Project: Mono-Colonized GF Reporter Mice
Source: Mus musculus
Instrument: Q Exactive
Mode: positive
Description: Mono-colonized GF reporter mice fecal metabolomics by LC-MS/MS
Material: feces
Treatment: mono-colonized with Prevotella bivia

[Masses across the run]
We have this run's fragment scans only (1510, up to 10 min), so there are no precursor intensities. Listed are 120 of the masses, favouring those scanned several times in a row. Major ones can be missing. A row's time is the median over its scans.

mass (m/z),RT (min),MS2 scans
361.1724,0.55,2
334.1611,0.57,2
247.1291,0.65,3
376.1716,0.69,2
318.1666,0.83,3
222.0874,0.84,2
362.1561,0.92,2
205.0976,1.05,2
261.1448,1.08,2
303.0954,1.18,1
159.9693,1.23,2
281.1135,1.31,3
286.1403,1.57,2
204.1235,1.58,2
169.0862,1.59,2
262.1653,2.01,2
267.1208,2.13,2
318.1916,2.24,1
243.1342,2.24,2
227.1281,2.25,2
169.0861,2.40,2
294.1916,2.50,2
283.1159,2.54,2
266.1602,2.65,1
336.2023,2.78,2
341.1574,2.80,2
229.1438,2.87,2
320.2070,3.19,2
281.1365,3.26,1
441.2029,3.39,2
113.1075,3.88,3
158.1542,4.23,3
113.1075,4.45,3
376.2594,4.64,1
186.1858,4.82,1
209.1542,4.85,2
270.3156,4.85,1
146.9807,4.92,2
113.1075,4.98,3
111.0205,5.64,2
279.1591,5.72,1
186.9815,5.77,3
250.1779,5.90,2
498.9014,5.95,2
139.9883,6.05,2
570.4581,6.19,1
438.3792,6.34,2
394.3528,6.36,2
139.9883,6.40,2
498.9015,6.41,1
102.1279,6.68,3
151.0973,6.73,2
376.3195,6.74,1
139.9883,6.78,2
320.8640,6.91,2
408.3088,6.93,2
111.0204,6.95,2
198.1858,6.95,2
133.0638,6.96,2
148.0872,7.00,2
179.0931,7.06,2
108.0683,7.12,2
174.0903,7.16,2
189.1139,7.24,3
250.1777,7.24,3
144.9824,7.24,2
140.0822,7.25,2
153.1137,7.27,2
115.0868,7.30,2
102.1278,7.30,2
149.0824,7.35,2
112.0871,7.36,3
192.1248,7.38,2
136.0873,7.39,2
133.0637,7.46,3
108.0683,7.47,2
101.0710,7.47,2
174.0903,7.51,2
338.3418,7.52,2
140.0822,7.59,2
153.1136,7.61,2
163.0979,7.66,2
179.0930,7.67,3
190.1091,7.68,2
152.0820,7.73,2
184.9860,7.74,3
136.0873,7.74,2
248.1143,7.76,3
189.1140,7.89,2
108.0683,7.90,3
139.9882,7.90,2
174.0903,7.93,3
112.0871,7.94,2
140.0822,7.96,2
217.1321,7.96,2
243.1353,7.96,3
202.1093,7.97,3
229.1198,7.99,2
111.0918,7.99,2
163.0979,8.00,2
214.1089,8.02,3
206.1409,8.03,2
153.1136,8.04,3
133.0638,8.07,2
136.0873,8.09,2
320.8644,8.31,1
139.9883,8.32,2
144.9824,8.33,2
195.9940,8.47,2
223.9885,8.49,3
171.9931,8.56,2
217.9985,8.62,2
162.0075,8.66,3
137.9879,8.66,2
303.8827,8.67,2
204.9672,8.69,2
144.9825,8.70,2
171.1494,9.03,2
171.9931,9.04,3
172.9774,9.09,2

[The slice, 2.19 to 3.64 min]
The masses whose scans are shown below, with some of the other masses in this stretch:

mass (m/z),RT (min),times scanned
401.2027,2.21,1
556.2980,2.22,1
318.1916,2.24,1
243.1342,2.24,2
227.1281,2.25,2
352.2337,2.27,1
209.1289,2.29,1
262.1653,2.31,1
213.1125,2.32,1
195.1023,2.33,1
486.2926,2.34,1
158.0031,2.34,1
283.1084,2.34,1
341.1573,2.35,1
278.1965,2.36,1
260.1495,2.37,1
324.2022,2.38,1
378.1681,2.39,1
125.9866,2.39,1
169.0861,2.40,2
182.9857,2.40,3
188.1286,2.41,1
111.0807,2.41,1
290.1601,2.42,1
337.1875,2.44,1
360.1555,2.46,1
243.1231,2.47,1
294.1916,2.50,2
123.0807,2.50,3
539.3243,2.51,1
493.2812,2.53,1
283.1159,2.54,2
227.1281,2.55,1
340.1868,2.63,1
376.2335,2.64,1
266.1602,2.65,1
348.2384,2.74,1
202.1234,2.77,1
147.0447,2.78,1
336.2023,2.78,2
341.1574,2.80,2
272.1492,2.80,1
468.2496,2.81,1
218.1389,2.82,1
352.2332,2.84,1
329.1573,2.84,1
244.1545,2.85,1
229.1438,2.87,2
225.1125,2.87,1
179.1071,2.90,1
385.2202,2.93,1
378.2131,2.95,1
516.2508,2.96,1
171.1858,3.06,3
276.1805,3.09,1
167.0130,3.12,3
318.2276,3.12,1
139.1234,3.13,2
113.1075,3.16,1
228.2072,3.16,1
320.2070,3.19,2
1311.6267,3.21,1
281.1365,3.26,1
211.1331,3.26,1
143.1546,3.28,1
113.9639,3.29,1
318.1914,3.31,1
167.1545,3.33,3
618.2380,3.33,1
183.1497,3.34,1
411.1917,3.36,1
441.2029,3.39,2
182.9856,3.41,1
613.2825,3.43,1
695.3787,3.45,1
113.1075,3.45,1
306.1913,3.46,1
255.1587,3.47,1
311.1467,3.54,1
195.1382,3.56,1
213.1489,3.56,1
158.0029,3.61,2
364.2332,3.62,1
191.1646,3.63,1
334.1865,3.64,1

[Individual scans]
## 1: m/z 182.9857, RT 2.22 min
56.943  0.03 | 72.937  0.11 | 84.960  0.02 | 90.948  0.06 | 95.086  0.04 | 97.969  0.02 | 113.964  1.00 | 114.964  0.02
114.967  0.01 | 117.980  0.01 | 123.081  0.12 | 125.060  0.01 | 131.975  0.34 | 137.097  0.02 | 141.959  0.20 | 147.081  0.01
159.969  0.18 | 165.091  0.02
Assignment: Reads as inorganic or metal-containing ion.

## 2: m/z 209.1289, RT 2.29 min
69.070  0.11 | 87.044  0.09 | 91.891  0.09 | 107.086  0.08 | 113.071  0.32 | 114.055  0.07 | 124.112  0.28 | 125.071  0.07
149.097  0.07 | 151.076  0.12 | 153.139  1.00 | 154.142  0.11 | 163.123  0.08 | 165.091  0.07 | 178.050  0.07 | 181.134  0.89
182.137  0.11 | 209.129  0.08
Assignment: Best ion formula, uncertain: C11H17N2O2+.
Peaks:
  69.070 = C5H9+
  87.044 = C4H7O2+
  107.086 = C8H11+
  113.071 = C5H9N2O+ (C6H8O lost)
  114.055 = C5H8NO2+ (C6H9N lost)
  124.112 = C8H14N+ (C3H3NO2 lost)
  125.071 = C6H9N2O+ (C5H8O lost)
  149.097 = C10H13O+ (CH4N2O lost)
  151.076 = C9H11O2+ (C2H6N2 lost)
  153.139 = C9H17N2+ (C2O2 lost)
  163.123 = C10H15N2+ (CH2O2 lost)
  165.091 = C10H13O2+ (CH4N2 lost)
  181.134 = C10H17N2O+ (CO lost)
  209.129 = C11H17N2O2+ (precursor)

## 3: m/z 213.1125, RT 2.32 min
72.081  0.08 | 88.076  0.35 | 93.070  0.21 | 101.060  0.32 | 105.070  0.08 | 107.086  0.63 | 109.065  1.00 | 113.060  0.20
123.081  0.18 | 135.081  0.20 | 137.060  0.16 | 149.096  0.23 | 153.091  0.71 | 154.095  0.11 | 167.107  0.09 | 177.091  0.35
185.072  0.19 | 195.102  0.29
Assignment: Likely formula C11H16O4 ([M+H]+, ion C11H17O4+).
Peaks:
  93.070 = C7H9+
  101.060 = C5H9O2+
  105.070 = C8H9+
  107.086 = C8H11+
  109.065 = C7H9O+
  113.060 = C6H9O2+
  123.081 = C8H11O+ (C3H6O3 lost)
  135.081 = C9H11O+ (C2H6O3 lost)
  137.060 = C8H9O2+ (C3H8O2 lost)
  149.096 = C10H13O+ (CH2O2 + H2O lost)
  153.091 = C9H13O2+ (C2H4O2 lost)
  167.107 = C10H15O2+ (CH2O2 lost)
  177.091 = C11H13O2+ (2 H2O lost)
  195.102 = C11H15O3+ (H2O lost)

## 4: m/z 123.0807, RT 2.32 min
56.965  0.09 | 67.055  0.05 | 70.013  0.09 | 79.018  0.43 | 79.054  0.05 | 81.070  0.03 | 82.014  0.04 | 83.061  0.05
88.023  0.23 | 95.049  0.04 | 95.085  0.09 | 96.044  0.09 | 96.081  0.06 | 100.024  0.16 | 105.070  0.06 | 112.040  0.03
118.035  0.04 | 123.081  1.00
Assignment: Ion formula C8H11O+; adduct and structure open. Possibly formed in the source.

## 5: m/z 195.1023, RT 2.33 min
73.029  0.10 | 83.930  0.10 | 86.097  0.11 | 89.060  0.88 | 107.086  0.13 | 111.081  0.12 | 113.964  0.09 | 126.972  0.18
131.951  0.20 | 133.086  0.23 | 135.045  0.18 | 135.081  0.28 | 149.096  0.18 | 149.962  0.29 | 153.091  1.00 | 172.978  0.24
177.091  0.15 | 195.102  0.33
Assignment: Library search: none. No confident formula. Precursor loses H2O to 177.091, C2H2O to 153.091, CH2O2 to 149.096, C2H4O2 to 135.081. Small ions: 149.096 C10H13O+, 135.081 C9H11O+, 111.081 C7H11O+, 107.086 C8H11+, 89.060 C4H9O2+, 86.097 C5H12N+, 73.029 C3H5O2+. Commonly read as 89.060 (polyethylene glycol unit), though other structures fit.

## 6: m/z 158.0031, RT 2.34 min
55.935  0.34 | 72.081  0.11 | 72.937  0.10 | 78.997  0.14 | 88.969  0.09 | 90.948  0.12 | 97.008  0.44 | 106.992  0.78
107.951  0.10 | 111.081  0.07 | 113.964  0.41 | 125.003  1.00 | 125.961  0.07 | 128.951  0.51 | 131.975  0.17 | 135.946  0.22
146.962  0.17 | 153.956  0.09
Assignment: Probably not a sample metabolite as such: iron adduct ion, FeC5H10O2+. This scan alone may not settle the call.

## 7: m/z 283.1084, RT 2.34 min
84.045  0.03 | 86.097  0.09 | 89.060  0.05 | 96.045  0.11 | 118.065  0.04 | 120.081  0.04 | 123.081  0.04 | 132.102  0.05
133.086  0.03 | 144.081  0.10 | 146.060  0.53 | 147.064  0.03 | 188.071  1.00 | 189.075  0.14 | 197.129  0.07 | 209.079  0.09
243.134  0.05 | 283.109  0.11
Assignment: Ion formula C16H15N2O3+; adduct and structure open. This scan alone may not settle the call.
Chance of each structure for C16H15N2O3 [M]+:
  O=C(O)C(Cc1c[nH]c2ccccc12)[n+]1cccc(O)c1 (in silico) (18%)
  other (82%)
Peaks:
  96.045 = C5H6NO+
  144.081 = C10H10N+
  146.060 = C9H8NO+
  188.071 = C11H10NO2+ (C5H5NO lost)
  283.109 = C16H15N2O3+ (precursor)

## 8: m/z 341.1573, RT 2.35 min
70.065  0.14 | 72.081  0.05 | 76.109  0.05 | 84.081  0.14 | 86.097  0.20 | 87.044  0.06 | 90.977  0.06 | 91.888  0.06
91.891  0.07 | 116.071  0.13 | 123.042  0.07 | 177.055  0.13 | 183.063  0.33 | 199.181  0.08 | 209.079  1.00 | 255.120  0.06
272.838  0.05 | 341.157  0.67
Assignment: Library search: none. No confident formula. Small ions: 116.071 C5H10NO2+, 87.044 C4H7O2+, 86.097 C5H12N+, 84.081 C5H10N+, 72.081 C4H10N+, 70.065 C4H8N+. Commonly read as 86.097 (leucine or isoleucine immonium), though other structures fit.

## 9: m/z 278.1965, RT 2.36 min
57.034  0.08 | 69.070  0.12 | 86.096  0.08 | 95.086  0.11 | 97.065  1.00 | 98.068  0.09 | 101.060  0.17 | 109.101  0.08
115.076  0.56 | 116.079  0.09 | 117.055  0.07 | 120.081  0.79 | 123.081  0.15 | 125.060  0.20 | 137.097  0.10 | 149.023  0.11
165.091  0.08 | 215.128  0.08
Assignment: Best ion formula, uncertain: C13H28NO5+.
Peaks:
  57.034 = C3H5O+
  69.070 = C5H9+
  95.086 = C7H11+
  97.065 = C6H9O+
  101.060 = C5H9O2+
  109.101 = C8H13+
  115.076 = C6H11O2+
  117.055 = C5H9O3+
  123.081 = C8H11O+
  125.060 = C7H9O2+
  137.097 = C9H13O+
  165.091 = C10H13O2+
  215.128 = C11H19O4+

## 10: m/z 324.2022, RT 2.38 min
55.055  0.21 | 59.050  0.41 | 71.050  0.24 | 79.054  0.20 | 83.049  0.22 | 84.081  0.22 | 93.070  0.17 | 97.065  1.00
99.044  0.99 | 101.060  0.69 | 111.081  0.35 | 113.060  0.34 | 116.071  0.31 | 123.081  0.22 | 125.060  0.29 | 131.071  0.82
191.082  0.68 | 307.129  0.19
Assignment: Best ion formula, uncertain: C14H30NO7+.
Peaks:
  55.055 = C4H7+
  59.050 = C3H7O+
  71.050 = C4H7O+
  79.054 = C6H7+
  83.049 = C5H7O+
  93.070 = C7H9+
  97.065 = C6H9O+
  99.044 = C5H7O2+
  101.060 = C5H9O2+
  111.081 = C7H11O+
  113.060 = C6H9O2+
  123.081 = C8H11O+
  125.060 = C7H9O2+
  131.071 = C6H11O3+

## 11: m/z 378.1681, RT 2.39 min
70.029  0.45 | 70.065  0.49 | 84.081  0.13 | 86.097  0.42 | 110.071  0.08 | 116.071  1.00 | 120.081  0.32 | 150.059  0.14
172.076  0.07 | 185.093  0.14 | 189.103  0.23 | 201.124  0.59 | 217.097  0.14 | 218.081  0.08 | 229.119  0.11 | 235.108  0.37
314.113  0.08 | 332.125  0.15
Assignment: [M+H]+ of C18H23N3O6; a weak lead is Asp-Phe-Pro, NC(CC(=O)O)C(=O)NC(Cc1ccccc1)C(=O)N1CCCC1C(=O)O or something close to it.
Peaks:
  70.029 = C3H4NO+
  70.065 = C4H8N+
  84.081 = C5H10N+
  86.097 = C5H12N+
  110.071 = C5H8N3+
  116.071 = C5H10NO2+
  120.081 = C8H10N+
  172.076 = C11H10NO+
  185.093 = C8H13N2O3+
  189.103 = C11H13N2O+
  201.124 = C9H17N2O3+
  217.097 = C12H13N2O2+
  218.081 = C12H12NO3+
  229.119 = C10H17N2O4+
  235.108 = C12H15N2O3+
  314.113 = C16H16N3O4+
  332.125 = C16H18N3O5+ (C2H6O lost)

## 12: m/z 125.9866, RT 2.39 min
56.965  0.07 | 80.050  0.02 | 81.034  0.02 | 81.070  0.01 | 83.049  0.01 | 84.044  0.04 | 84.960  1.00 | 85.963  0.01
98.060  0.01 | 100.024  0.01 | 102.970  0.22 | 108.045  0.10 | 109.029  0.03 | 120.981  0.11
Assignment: Probably not a sample metabolite as such: calcium adduct ion, CaC3H4NO2+.

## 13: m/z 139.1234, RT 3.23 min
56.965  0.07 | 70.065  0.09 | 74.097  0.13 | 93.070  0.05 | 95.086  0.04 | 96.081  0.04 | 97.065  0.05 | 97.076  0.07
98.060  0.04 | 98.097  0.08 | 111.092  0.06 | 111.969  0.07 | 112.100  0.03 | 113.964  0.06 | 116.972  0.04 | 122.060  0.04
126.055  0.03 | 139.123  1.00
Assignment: Best ion formula, uncertain: C8H15N2+. The call may need more than this one scan.
Peaks:
  70.065 = C4H8N+ (C4H7N lost)
  74.097 = C4H12N+ (C4H3N lost)
  93.070 = C7H9+ (CH6N2 lost)
  95.086 = C7H11+ (CH4N2 lost)
  96.081 = C6H10N+ (C2H5N lost)
  97.076 = C5H9N2+ (C3H6 lost)
  98.097 = C6H12N+ (C2H3N lost)
  111.092 = C6H11N2+ (C2H4 lost)
  139.123 = C8H15N2+ (precursor)

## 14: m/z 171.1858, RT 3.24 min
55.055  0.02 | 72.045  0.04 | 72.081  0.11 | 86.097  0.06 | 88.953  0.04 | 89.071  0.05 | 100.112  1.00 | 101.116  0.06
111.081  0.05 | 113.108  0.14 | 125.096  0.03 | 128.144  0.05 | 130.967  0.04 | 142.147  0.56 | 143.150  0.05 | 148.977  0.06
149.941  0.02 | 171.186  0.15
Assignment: Likely formula C10H22N2 ([M+H]+, ion C10H23N2+).
Chance of each structure for C10H22N2 [M+H]+:
  N,N,N',N'-tetraethylethene-1,2-diamine, CCN(C=CN(CC)CC)CC (17%)
  other (83%)
Peaks:
  72.081 = C4H10N+ (C6H13N lost)
  86.097 = C5H12N+ (C5H11N lost)
  100.112 = C6H14N+ (C4H9N lost)
  113.108 = C6H13N2+ (C4H10 lost)
  128.144 = C8H18N+ (C2H5N lost)
  171.186 = C10H23N2+ (precursor)

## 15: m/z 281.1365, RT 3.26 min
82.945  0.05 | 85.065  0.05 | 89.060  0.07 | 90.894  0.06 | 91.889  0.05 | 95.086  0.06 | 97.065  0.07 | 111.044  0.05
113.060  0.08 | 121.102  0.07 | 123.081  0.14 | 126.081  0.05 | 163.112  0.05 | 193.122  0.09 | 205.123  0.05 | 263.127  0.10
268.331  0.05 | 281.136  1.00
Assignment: Best ion formula, uncertain: C13H22NaO5+. This scan alone may not settle the call.
Peaks:
  85.065 = C5H9O+
  89.060 = C4H9O2+
  95.086 = C7H11+
  97.065 = C6H9O+
  111.044 = C6H7O2+
  113.060 = C6H9O2+
  121.102 = C9H13+
  123.081 = C8H11O+
  163.112 = C11H15O+
  205.123 = C13H17O2+
  263.127 = C13H20NaO4+ (H2O lost)
  281.136 = C13H22NaO5+ (precursor)

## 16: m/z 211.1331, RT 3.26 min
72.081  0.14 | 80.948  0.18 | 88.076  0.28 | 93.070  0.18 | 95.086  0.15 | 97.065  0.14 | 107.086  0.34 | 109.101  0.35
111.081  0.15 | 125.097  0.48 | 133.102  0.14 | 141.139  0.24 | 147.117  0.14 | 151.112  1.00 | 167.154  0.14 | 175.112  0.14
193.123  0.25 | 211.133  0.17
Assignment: Likely formula C12H18O3 ([M+H]+, ion C12H19O3+).
Peaks:
  93.070 = C7H9+
  95.086 = C7H11+
  97.065 = C6H9O+
  107.086 = C8H11+
  109.101 = C8H13+
  111.081 = C7H11O+
  125.097 = C8H13O+ (C4H6O2 lost)
  133.102 = C10H13+ (C2H6O3 lost)
  147.117 = C11H15+ (CH2O2 + H2O lost)
  151.112 = C10H15O+ (C2H4O2 lost)
  175.112 = C12H15O+ (2 H2O lost)
  193.123 = C12H17O2+ (H2O lost)
  211.133 = C12H19O3+ (precursor)

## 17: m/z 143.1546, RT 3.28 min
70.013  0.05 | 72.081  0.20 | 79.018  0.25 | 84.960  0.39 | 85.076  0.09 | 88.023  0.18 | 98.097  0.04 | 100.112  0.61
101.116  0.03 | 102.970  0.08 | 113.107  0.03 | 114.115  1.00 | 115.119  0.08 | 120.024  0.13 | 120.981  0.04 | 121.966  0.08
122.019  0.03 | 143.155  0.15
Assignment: Likely formula C8H18N2 ([M+H]+, ion C8H19N2+).
Peaks:
  72.081 = C4H10N+ (C4H9N lost)
  85.076 = C4H9N2+ (C4H10 lost)
  98.097 = C6H12N+ (C2H7N lost)
  100.112 = C6H14N+ (C2H5N lost)
  143.155 = C8H19N2+ (precursor)

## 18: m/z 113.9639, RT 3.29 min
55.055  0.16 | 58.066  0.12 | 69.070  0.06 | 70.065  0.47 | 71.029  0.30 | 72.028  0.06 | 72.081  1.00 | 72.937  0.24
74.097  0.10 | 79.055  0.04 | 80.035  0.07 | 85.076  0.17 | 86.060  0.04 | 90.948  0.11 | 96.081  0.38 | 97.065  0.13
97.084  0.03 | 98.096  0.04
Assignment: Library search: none. No confident formula.

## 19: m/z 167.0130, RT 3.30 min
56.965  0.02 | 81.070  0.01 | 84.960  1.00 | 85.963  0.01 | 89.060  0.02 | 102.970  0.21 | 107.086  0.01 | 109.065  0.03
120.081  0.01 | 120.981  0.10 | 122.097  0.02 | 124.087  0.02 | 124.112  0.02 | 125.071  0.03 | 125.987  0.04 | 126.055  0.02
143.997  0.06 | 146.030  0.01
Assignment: Reads as inorganic or metal-containing ion.

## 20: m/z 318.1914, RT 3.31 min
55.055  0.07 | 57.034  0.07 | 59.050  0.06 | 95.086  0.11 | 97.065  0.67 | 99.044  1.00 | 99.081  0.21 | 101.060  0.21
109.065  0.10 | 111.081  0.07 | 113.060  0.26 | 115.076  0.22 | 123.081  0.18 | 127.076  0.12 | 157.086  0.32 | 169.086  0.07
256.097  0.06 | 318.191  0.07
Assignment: Likely formula C15H24O6 ([M+NH4]+, ion C15H28NO6+).
Chance of each structure for C15H24O6 [M+NH4]+:
  CC=COC1C(C2COC(C)(C)O2)OC2OC(C)(C)OC21 (11%)
  other (89%)
Peaks:
  55.055 = C4H7+
  57.034 = C3H5O+
  59.050 = C3H7O+
  95.086 = C7H11+
  97.065 = C6H9O+
  99.044 = C5H7O2+
  99.081 = C6H11O+
  101.060 = C5H9O2+
  109.065 = C7H9O+
  111.081 = C7H11O+
  113.060 = C6H9O2+
  115.076 = C6H11O2+
  123.081 = C8H11O+
  127.076 = C7H11O2+
  157.086 = C8H13O3+
  169.086 = C9H13O3+
  318.191 = C15H28NO6+ (precursor)

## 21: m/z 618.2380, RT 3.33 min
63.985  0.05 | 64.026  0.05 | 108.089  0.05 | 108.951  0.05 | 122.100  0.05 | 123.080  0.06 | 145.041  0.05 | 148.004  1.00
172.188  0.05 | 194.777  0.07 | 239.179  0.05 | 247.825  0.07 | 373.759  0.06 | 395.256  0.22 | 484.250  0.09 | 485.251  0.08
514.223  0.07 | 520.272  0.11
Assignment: Likely formula C26H45NO10S2 ([M+Na]+, ion C26H45NNaO10S2+). Likely class: Steroids and steroid derivatives.
Chance of each structure for C26H45NO10S2 [M+Na]+:
  CC(CCC(=O)NCCS(=O)(=O)O)C1CCC2C3C(OS(=O)(=O)O)CC4CC(O)CCC4(C)C3CC(O)C12C (29%)
  3-Sulfocholyltaurine, CC(CCC(=O)NCCS(=O)(=O)O)C1CCC2C3C(O)CC4CC(OS(=O)(=O)O)CCC4(C)C3CC(O)C12C (19%)
  CC(CCC(=O)NCCS(=O)(=O)O)C1CCC2C3C(OS(=O)(=O)O)C(O)C4CC(O)CCC4(C)C3CCC12C (6%)
  other (46%)
Peaks:
  123.080 = C8H11O+
  148.004 = C2H7NNaO3S+
  520.272 = C26H43NNaO6S+ (H2O4S lost)

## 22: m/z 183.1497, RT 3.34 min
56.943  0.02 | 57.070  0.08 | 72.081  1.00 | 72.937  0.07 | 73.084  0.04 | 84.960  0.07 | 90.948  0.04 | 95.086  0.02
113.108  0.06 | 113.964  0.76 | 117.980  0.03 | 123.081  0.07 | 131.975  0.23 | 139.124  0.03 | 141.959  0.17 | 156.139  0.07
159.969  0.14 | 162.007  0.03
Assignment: Likely formula C10H18N2O ([M+H]+, ion C10H19N2O+). Much of the strong signal is not assigned to this ion.

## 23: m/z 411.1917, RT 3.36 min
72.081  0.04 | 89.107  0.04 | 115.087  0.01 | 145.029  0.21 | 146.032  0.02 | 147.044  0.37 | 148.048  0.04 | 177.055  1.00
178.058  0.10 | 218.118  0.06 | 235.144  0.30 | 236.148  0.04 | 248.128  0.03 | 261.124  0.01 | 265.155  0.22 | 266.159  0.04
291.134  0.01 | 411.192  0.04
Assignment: Likely COc1cc(C=CC(=O)NCCCCNC(=O)C=Cc2ccc(O)cc2)ccc1O (C23H26N2O5, [M+H]+). Likely class: Cinnamic acids and derivatives.
Chance of each structure for C23H26N2O5 [M+H]+:
  COc1cc(C=CC(=O)NCCCCNC(=O)C=Cc2ccc(O)cc2)ccc1O (72%)
  Coumaroyl feruloylputrescine, COc1cc(C=CC(=O)N(CCCCN)C(=O)C=Cc2ccc(O)cc2)ccc1O (4%)
  other (24%)
Peaks:
  72.081 = C4H10N+
  145.029 = C9H5O2+
  147.044 = C9H7O2+ coumaroyl acylium
  177.055 = C10H9O3+ feruloyl acylium
  218.118 = C13H16NO2+
  235.144 = C13H19N2O2+
  265.155 = C14H21N2O3+
  411.192 = C23H27N2O5+ (precursor)

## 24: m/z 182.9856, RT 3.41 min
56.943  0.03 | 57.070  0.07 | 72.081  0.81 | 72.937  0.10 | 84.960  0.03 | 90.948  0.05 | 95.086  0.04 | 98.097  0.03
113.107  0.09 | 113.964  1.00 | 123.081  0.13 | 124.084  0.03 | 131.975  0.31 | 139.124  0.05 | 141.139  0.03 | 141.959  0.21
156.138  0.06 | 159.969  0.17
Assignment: Probably not a sample metabolite as such: iron adduct ion, FeC5H7N2O2+.

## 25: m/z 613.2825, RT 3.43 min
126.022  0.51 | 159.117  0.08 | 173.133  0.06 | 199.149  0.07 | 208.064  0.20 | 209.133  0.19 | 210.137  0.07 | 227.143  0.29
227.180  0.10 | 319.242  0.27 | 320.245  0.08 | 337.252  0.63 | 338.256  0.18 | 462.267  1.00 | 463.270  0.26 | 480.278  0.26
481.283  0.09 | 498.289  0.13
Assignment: [M+NH4]+ of C26H45NO10S2; a weak lead is 3-Sulfocholyltaurine, CC(CCC(=O)NCCS(=O)(=O)O)C1CCC2C3C(O)CC4CC(OS(=O)(=O)O)CCC4(C)C3CC(O)C12C or something close to it. Likely class: Steroids and steroid derivatives.
Chance of each structure for C26H45NO10S2 [M+NH4]+:
  3-Sulfocholyltaurine, CC(CCC(=O)NCCS(=O)(=O)O)C1CCC2C3C(O)CC4CC(OS(=O)(=O)O)CCC4(C)C3CC(O)C12C (28%)
  CC(CCC(=O)NCCS(=O)(=O)O)C1CCC2C3C(OS(=O)(=O)O)CC4CC(O)CCC4(C)C3CC(O)C12C (14%)
  CC(CCC(=O)NCCS(=O)(=O)O)C1CCC2C3C(O)CC4CC(O)CCC4(C)C3CC(OS(=O)(=O)O)C12C (in silico) (3%)
  other (55%)
Peaks:
  126.022 = C2H8NO3S+
  159.117 = C12H15+
  173.133 = C13H17+
  199.149 = C15H19+
  208.064 = C7H14NO4S+
  227.143 = C16H19O+
  227.180 = C17H23+

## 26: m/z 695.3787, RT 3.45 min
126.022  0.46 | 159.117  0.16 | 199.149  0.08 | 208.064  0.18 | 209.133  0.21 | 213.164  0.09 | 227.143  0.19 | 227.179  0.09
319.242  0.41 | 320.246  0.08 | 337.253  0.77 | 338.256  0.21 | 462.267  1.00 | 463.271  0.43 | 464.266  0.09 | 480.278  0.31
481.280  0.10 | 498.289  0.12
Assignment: Ion formula C32H59N2O12S+; adduct and structure open.
Peaks:
  126.022 = C2H8NO3S+
  159.117 = C12H15+
  199.149 = C15H19+
  208.064 = C7H14NO4S+
  213.164 = C16H21+
  227.143 = C16H19O+
  227.179 = C17H23+
  464.266 = C22H42NO7S+
  498.289 = C26H44NO6S+

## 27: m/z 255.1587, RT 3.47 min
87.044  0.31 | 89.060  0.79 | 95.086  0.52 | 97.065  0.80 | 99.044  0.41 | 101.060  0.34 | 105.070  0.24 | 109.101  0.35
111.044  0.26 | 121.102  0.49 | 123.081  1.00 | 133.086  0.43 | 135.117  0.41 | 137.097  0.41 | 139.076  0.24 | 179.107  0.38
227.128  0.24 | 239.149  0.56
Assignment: Best ion formula, uncertain: C14H23O4+.
Peaks:
  87.044 = C4H7O2+
  95.086 = C7H11+
  97.065 = C6H9O+
  99.044 = C5H7O2+
  101.060 = C5H9O2+
  105.070 = C8H9+
  109.101 = C8H13+
  111.044 = C6H7O2+
  121.102 = C9H13+
  123.081 = C8H11O+
  135.117 = C10H15+
  137.097 = C9H13O+
  139.076 = C8H11O2+
  179.107 = C11H15O2+ (C3H8O2 lost)
  227.128 = C12H19O4+ (C2H4 lost)

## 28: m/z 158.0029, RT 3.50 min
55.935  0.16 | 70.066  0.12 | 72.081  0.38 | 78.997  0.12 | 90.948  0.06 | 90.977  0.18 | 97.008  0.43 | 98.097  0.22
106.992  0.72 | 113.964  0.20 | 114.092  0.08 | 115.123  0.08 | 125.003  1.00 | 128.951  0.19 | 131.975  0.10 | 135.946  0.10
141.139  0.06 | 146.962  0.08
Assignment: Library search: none. No confident formula.

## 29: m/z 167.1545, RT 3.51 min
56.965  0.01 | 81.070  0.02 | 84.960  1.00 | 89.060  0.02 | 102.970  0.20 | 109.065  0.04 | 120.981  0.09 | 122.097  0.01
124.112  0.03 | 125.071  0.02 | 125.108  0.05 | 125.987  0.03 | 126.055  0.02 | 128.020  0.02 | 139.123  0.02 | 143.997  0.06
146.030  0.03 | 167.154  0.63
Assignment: Best ion formula, uncertain: C10H19N2+. The call may need more than this one scan. Much of the strong signal is not assigned to this ion.

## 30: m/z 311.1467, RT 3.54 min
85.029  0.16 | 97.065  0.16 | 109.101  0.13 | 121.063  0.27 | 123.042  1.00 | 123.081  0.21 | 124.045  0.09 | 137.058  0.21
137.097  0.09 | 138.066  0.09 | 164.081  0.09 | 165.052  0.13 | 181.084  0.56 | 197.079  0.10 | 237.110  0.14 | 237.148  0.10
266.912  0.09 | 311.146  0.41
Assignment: Best ion formula, uncertain: C14H24NaO6+. This ion alone may not settle the call.
Peaks:
  85.029 = C4H5O2+
  97.065 = C6H9O+
  109.101 = C8H13+
  121.063 = C6H10NaO+
  123.042 = C5H8NaO2+
  123.081 = C8H11O+
  137.058 = C6H10NaO2+
  137.097 = C9H13O+
  165.052 = C7H10NaO3+
  181.084 = C8H14NaO3+
  197.079 = C8H14NaO4+
  237.110 = C11H18NaO4+ (C3H6O2 lost)
  237.148 = C14H21O3+
  311.146 = C14H24NaO6+ (precursor)

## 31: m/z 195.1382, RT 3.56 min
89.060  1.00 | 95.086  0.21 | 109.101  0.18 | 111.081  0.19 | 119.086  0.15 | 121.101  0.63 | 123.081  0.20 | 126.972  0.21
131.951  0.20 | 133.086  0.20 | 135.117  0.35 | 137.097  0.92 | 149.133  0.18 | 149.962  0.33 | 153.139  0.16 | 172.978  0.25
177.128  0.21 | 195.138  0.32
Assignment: Ion formula C12H19O2+; adduct and structure open. This scan alone may not settle the call.
Peaks:
  95.086 = C7H11+
  109.101 = C8H13+ (C4H6O2 lost)
  111.081 = C7H11O+ (C5H8O lost)
  119.086 = C9H11+ (C3H8O2 lost)
  121.101 = C9H13+ (C3H6O2 lost)
  123.081 = C8H11O+ (C4H8O lost)
  135.117 = C10H15+ (C2H4O2 lost)
  137.097 = C9H13O+ (C3H6O lost)
  149.133 = C11H17+ (CH2O2 lost)
  177.128 = C12H17O+ (H2O lost)
  195.138 = C12H19O2+ (precursor)

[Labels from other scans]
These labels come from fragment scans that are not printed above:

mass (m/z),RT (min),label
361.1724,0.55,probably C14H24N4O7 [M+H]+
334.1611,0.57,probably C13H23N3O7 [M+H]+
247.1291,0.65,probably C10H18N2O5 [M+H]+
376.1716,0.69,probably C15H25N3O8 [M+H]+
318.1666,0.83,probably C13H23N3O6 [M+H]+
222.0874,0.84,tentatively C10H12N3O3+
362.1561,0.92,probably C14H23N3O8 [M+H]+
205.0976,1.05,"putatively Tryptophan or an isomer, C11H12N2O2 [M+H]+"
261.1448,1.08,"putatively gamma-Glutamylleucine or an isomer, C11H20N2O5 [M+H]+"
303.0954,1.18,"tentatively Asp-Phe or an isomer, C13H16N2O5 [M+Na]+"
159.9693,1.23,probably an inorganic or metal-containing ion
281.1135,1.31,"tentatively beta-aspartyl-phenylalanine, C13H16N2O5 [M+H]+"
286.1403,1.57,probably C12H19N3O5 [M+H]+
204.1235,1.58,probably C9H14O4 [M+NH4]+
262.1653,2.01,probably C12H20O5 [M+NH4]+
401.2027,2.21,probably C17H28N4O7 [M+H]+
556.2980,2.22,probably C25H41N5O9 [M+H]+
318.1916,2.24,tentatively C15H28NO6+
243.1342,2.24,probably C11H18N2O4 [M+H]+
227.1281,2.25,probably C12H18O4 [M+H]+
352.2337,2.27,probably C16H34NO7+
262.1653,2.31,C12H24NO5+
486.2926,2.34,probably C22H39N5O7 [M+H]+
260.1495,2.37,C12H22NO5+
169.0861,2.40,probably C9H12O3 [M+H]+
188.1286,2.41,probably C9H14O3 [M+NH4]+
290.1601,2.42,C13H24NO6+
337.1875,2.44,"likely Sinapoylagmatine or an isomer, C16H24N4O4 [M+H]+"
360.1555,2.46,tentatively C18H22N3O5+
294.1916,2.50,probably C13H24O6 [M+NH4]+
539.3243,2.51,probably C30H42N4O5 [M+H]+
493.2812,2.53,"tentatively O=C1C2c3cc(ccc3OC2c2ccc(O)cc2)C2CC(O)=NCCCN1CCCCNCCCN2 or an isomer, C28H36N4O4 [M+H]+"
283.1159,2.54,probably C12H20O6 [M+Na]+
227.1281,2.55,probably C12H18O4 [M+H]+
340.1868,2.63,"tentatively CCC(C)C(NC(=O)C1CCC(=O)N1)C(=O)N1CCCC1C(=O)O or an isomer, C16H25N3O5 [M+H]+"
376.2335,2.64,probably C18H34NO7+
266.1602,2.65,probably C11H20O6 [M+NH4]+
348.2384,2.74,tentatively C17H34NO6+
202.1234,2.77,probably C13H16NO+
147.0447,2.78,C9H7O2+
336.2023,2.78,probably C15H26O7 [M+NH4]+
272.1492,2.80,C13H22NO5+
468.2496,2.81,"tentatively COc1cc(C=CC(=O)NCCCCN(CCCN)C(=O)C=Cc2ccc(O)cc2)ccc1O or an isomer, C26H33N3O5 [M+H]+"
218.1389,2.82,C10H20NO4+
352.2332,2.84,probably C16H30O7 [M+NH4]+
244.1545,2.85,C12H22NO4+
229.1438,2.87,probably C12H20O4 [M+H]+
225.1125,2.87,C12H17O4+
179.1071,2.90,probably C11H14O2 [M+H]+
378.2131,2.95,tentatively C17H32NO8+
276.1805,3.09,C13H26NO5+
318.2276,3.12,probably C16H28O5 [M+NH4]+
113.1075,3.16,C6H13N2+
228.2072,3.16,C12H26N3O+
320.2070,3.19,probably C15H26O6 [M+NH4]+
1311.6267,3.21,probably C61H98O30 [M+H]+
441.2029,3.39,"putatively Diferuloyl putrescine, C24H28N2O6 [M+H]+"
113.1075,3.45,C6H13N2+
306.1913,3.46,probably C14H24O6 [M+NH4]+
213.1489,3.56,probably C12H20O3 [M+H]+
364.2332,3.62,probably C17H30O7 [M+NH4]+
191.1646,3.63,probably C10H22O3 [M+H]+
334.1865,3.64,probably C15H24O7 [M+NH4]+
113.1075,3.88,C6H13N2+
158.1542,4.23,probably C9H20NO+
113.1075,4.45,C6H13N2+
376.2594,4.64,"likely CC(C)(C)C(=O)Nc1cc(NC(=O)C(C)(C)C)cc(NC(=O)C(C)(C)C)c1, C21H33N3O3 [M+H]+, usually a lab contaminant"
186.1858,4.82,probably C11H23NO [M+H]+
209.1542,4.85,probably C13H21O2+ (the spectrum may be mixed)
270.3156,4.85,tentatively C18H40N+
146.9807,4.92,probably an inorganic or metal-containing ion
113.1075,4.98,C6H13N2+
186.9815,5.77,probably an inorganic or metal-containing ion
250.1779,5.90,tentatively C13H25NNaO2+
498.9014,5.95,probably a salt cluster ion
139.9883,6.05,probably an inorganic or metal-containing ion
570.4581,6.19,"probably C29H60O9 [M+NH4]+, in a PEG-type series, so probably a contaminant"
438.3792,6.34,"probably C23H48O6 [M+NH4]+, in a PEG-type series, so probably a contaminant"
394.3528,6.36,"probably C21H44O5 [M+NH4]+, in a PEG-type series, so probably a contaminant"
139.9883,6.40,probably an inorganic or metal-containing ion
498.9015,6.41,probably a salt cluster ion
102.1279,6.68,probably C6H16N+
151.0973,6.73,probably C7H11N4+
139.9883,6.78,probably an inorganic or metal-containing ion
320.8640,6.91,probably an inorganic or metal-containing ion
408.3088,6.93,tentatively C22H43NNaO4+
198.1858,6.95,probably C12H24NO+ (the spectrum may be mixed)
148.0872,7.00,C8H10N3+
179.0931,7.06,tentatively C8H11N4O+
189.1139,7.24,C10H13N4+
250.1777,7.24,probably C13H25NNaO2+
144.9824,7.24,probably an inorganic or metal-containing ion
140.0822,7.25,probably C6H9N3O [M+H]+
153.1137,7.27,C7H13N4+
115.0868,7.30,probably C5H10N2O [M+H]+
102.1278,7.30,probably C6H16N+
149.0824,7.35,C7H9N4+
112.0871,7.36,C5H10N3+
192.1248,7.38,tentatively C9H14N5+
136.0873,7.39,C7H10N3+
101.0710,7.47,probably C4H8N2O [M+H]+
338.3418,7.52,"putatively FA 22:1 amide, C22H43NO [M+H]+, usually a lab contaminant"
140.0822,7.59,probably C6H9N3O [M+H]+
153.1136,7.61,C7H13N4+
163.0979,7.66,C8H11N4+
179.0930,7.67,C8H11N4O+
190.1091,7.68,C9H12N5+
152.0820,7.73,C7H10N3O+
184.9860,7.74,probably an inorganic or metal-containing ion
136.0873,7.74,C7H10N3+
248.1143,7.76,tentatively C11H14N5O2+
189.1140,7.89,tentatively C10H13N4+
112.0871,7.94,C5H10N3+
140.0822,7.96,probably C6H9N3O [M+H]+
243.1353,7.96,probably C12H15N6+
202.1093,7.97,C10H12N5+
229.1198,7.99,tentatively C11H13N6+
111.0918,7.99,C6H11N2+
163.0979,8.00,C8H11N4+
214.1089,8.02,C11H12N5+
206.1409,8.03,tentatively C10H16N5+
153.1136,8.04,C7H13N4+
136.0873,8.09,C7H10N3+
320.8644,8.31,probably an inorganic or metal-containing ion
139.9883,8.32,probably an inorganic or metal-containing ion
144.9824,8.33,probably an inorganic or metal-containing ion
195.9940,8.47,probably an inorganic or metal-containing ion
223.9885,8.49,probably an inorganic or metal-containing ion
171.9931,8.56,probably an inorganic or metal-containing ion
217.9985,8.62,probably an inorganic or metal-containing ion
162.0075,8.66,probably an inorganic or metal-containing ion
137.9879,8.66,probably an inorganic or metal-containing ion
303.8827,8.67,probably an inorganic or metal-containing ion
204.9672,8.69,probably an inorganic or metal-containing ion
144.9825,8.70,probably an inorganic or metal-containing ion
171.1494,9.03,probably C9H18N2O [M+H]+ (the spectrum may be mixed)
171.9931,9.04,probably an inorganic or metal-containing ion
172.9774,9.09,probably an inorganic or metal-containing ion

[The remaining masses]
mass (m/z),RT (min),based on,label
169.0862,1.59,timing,probably [M+H-H2O]+ of the molecule that gives 204.1235 (C9H14O4)
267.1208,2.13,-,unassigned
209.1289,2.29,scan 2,tentatively C11H17N2O2+
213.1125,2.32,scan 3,probably C11H16O4 [M+H]+
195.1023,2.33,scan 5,unassigned
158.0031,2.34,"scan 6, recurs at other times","probably an iron adduct ion (perhaps background, or a peak's tail)"
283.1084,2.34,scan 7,probably C16H15N2O3+
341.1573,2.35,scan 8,unassigned
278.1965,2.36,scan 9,tentatively C13H28NO5+
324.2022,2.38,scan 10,tentatively C14H30NO7+
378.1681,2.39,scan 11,"tentatively Asp-Phe-Pro or an isomer, C18H23N3O6 [M+H]+"
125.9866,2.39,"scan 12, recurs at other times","probably a calcium adduct ion (perhaps background, or a peak's tail)"
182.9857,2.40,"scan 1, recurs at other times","probably an inorganic or metal-containing ion (perhaps background, or a peak's tail)"
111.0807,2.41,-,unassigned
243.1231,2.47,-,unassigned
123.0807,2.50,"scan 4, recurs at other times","probably C8H11O+ (perhaps background, or a peak's tail)"
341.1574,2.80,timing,probably [M+Na]+ of the molecule that gives 336.2023 (C15H26O7)
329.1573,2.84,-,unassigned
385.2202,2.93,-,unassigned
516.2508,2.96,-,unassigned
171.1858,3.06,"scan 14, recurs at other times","probably C10H22N2 [M+H]+ (perhaps background, or a peak's tail)"
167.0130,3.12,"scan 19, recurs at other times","probably an inorganic or metal-containing ion (perhaps background, or a peak's tail)"
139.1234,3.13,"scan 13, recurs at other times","tentatively C8H15N2+ (perhaps background, or a peak's tail)"
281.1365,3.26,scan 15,tentatively C13H22NaO5+
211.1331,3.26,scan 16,probably C12H18O3 [M+H]+
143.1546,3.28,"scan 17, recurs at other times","probably C8H18N2 [M+H]+ (perhaps background, or a peak's tail)"
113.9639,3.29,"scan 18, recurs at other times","unassigned (perhaps background, or a peak's tail)"
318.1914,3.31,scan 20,probably C15H24O6 [M+NH4]+
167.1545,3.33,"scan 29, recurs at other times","tentatively C10H19N2+ (the spectrum may be mixed) (perhaps background, or a peak's tail)"
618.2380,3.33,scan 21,probably C26H45NO10S2 [M+Na]+
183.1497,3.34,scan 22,probably C10H18N2O [M+H]+ (the spectrum may be mixed)
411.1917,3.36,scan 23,"likely COc1cc(C=CC(=O)NCCCCNC(=O)C=Cc2ccc(O)cc2)ccc1O, C23H26N2O5 [M+H]+"
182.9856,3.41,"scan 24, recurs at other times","probably an iron adduct ion (perhaps background, or a peak's tail)"
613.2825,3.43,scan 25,"tentatively 3-Sulfocholyltaurine or an isomer, C26H45NO10S2 [M+NH4]+"
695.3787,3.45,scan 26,C32H59N2O12S+
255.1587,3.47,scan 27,tentatively C14H23O4+
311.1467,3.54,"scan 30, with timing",probably [M+Na]+ of the molecule that gives 306.1913 (C14H24O6)
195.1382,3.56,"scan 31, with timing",probably [M+H-H2O]+ of the molecule that gives 213.1489 (C12H20O3)
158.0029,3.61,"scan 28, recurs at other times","unassigned (perhaps background, or a peak's tail)"
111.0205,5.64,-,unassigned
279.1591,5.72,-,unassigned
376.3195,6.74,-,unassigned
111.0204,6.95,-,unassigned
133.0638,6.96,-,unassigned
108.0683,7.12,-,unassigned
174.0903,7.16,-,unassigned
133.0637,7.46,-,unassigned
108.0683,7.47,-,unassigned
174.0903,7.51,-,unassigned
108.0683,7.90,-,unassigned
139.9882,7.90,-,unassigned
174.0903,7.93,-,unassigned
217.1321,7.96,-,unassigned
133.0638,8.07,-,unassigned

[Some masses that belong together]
- At 1.58 min, 2 masses probably come from one molecule, C9H14O4: 204.1235 [M+NH4]+ and 169.0862 [M+H-H2O]+.
- At 2.78 min, 2 masses probably come from one molecule, C15H26O7: 336.2023 [M+NH4]+ and 341.1574 [M+Na]+.
- At 3.46 min, 2 masses probably come from one molecule, C14H24O6: 306.1913 [M+NH4]+ and 311.1467 [M+Na]+.
- At 3.56 min, 2 masses probably come from one molecule, C12H20O3: 213.1489 [M+H]+ and 195.1382 [M+H-H2O]+.